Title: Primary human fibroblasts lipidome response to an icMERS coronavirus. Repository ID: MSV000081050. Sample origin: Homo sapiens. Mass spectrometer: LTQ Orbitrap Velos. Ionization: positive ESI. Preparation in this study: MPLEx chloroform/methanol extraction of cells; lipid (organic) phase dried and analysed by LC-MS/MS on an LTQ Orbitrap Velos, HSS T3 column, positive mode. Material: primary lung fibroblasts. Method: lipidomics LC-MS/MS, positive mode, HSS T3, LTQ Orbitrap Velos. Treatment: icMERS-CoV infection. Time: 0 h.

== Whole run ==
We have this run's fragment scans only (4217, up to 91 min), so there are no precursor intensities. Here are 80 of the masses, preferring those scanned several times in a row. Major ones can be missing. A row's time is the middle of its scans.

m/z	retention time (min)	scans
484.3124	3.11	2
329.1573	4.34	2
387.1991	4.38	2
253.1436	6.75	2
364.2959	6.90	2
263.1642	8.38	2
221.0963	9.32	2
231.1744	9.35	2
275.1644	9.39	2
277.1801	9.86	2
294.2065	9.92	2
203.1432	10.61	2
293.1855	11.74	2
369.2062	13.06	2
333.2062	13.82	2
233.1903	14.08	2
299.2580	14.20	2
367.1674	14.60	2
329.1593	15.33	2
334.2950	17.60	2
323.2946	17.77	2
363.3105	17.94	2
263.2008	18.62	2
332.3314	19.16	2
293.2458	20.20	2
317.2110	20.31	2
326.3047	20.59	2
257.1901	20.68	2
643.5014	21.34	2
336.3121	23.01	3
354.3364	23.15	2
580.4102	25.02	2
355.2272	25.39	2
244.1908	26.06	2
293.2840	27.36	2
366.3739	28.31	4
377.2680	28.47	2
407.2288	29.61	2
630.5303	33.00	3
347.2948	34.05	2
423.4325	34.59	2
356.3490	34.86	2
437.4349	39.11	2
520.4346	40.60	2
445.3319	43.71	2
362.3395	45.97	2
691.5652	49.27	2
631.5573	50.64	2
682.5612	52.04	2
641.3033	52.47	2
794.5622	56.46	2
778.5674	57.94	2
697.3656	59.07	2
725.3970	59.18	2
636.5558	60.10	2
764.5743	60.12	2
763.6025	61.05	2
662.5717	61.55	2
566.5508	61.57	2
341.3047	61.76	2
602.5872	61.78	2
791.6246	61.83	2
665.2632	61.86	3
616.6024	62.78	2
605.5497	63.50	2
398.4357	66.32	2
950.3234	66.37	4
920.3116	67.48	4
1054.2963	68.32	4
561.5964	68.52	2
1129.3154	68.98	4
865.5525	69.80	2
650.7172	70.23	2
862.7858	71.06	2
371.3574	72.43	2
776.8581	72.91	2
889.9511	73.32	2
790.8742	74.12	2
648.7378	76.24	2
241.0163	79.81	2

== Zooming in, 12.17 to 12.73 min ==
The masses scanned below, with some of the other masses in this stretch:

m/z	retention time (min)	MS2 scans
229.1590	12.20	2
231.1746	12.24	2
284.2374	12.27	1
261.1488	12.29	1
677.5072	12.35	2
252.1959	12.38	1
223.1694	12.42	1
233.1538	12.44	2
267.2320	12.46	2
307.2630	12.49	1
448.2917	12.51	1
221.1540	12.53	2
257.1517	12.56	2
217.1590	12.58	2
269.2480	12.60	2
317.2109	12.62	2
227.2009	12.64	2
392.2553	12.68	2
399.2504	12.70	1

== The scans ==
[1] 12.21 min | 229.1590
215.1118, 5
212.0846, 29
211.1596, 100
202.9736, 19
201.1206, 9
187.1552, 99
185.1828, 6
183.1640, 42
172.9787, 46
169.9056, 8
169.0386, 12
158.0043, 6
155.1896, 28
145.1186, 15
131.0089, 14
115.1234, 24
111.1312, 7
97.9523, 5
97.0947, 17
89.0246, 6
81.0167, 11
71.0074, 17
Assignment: Composition C16H21O+; not identified further. This scan alone may not settle the call. Some main peaks are unassigned, so the spectrum may be mixed.

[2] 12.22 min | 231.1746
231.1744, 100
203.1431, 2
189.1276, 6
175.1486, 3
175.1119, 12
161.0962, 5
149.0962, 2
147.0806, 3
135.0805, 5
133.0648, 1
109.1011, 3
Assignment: Composition C16H23O+; not identified further.
Peaks: 109.1011 = C8H13+ | 133.0648 = C9H9O+ (C7H14 lost) | 135.0805 = C9H11O+ (C7H12 lost) | 147.0806 = C10H11O+ (C6H12 lost) | 149.0962 = C10H13O+ (C6H10 lost) | 161.0962 = C11H13O+ (C5H10 lost) | 175.1119 = C12H15O+ (C4H8 lost) | 175.1486 = C13H19+ (C3H4O lost) | 189.1276 = C13H17O+ (C3H6 lost) | 203.1431 = C14H19O+ (C2H4 lost) | 231.1744 = precursor

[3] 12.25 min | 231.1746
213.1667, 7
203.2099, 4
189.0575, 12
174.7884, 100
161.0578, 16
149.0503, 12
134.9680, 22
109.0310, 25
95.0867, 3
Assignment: Composition C16H23O+; not identified further. This scan alone may not settle the call. Some main peaks are unassigned, so the spectrum may be mixed.

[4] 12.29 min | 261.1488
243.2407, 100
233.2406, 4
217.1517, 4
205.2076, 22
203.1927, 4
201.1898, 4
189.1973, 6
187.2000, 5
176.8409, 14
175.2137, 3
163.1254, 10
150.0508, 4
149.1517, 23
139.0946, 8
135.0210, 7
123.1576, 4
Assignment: Composition C16H21O3+; not identified further. This scan alone may not settle the call. Some main peaks are unassigned, so the spectrum may be mixed.

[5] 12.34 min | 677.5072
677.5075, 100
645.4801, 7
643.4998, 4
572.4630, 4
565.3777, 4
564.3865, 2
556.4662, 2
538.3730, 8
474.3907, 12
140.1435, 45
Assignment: Mass differences fit CH4O to 645.4801. Low-mass fragments fit 140.1435 C9H18N+.

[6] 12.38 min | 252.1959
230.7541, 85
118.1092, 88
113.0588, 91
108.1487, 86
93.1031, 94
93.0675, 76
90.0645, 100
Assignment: Ion formula probably C15H26NO2+.

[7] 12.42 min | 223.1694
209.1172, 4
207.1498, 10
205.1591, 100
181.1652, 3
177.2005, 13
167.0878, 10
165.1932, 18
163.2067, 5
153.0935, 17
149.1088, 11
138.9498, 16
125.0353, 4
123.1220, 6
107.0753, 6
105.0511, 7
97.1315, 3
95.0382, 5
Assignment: Composition C14H23O2+; not identified further.
Peaks: 205.1591 = C14H21O+ (H2O lost)

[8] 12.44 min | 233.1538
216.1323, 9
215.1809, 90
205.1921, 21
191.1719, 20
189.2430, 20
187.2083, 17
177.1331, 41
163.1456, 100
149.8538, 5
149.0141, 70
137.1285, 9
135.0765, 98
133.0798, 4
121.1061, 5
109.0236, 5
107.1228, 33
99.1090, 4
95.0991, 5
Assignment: Composition C15H21O2+; not identified further. This scan alone may not settle the call. Some main peaks are unassigned, so the spectrum may be mixed.

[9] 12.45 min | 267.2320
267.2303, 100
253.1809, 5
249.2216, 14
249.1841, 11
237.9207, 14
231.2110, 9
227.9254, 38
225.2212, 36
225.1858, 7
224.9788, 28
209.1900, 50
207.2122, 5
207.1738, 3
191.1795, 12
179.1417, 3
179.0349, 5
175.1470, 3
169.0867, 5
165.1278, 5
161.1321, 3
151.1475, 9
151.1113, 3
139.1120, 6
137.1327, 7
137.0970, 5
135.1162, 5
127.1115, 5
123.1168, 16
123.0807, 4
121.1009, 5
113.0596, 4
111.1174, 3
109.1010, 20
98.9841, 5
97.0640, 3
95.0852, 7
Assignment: Likely formula C17H30O2 ([M+H]+, ion C17H31O2+).
Peaks: 95.0852 = C7H11+ | 97.0640 = C6H9O+ | 109.1010 = C8H13+ | 111.1174 = C8H15+ | 113.0596 = C6H9O2+ | 121.1009 = C9H13+ | 123.0807 = C8H11O+ | 123.1168 = C9H15+ | 127.1115 = C8H15O+ | 135.1162 = C10H15+ | 137.0970 = C9H13O+ | 137.1327 = C10H17+ | 139.1120 = C9H15O+ | 151.1113 = C10H15O+ | 151.1475 = C11H19+ | 165.1278 = C11H17O+ | 191.1795 = C14H23+ (C3H8O2 lost) | 207.1738 = C14H23O+ (C3H8O lost) | 209.1900 = C14H25O+ (C3H6O lost) | 225.1858 = C14H25O2+ (C3H6 lost) | 225.2212 = C15H29O+ (C2H2O lost) | 231.2110 = C17H27+ (2 H2O lost) | 249.2216 = C17H29O+ (H2O lost) | 267.2303 = precursor

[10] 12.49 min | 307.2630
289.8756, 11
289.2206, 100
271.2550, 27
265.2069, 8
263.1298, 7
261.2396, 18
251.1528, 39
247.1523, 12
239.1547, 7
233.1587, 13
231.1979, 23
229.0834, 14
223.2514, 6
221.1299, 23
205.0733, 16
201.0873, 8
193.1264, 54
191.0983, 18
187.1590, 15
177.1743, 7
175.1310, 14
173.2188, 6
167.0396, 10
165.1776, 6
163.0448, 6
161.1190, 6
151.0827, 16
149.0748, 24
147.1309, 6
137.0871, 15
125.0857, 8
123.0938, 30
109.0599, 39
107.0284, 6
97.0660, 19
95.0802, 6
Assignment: Composition C20H35O2+; not identified further. This scan alone may not settle the call. Some main peaks are unassigned, so the spectrum may be mixed.

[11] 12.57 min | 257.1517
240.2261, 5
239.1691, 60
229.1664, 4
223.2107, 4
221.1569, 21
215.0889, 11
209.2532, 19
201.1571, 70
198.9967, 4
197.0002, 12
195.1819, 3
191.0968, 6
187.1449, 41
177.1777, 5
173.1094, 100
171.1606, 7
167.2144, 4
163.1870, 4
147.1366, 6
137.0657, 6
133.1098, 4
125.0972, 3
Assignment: Ion formula probably C15H22NaO2+. Another ion of the same compound would help confirm this. Some main peaks are unassigned, so the spectrum may be mixed.

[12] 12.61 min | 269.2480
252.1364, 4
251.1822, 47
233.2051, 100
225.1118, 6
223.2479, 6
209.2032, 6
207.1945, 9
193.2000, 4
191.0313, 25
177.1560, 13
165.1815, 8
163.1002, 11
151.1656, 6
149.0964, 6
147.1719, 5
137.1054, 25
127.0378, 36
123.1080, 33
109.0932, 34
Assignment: Composition C17H33O2+; not identified further. This scan alone may not settle the call. Some main peaks are unassigned, so the spectrum may be mixed.

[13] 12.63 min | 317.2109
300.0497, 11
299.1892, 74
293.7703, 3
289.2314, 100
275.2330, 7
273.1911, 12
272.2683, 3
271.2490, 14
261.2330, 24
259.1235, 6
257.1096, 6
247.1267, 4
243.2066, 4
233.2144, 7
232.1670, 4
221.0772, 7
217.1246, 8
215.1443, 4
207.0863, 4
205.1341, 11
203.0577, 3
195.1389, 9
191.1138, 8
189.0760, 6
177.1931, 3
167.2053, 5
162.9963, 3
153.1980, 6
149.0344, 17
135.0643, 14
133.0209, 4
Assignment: Composition C20H29O3+; not identified further. This scan alone may not settle the call. Some main peaks are unassigned, so the spectrum may be mixed.

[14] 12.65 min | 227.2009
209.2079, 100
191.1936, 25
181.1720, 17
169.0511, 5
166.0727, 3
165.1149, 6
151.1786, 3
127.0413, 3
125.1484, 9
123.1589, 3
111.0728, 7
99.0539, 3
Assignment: Composition C14H27O2+; not identified further. This scan alone may not settle the call. Some main peaks are unassigned, so the spectrum may be mixed.

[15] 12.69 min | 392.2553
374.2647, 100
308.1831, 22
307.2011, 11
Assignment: Ion formula probably C21H34N3O4+. This scan alone may not settle the call. Some main peaks are unassigned, so the spectrum may be mixed.

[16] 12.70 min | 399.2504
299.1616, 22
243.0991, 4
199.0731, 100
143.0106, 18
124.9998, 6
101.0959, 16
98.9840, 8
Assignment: [M+H]+, C18H39O7P, CCCCOCCOP(=O)(OCCOCCCC)OCCOCCCC, Tri(butoxyethyl)phosphate [level 2].
Peaks: 98.9840 = H4O4P+ | 101.0959 = C6H13O+ (piece *CCOCCCC) | 124.9998 = C2H6O4P+ | 143.0106 = C2H8O5P+ | 199.0731 = C6H16O5P+ | 243.0991 = C8H20O6P+ | 299.1616 = C12H28O6P+ (piece *OP(=O)(OCCOCCCC)OCCOCCCC)

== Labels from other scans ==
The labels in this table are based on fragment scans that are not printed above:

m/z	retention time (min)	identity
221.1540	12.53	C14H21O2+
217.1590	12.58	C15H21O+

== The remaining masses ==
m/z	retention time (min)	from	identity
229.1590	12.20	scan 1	probably C16H21O+ (the spectrum may be mixed)
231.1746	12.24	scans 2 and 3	C16H23O+
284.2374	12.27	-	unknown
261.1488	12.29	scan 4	probably C16H21O3+ (the spectrum may be mixed)
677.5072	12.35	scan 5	unknown
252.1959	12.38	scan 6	tentatively C15H26NO2+
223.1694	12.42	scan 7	C14H23O2+
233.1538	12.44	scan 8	probably C15H21O2+ (the spectrum may be mixed)
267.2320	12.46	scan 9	probably C17H30O2 [M+H]+
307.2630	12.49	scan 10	probably C20H35O2+ (the spectrum may be mixed)
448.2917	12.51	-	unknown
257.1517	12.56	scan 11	tentatively C15H22NaO2+ (the spectrum may be mixed)
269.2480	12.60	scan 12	probably C17H33O2+ (the spectrum may be mixed)
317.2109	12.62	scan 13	probably C20H29O3+ (the spectrum may be mixed)
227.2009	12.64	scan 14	probably C14H27O2+ (the spectrum may be mixed)
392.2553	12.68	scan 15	tentatively C21H34N3O4+ (the spectrum may be mixed)
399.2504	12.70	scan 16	putatively Tri(butoxyethyl)phosphate, C18H39O7P [M+H]+, usually a lab contaminant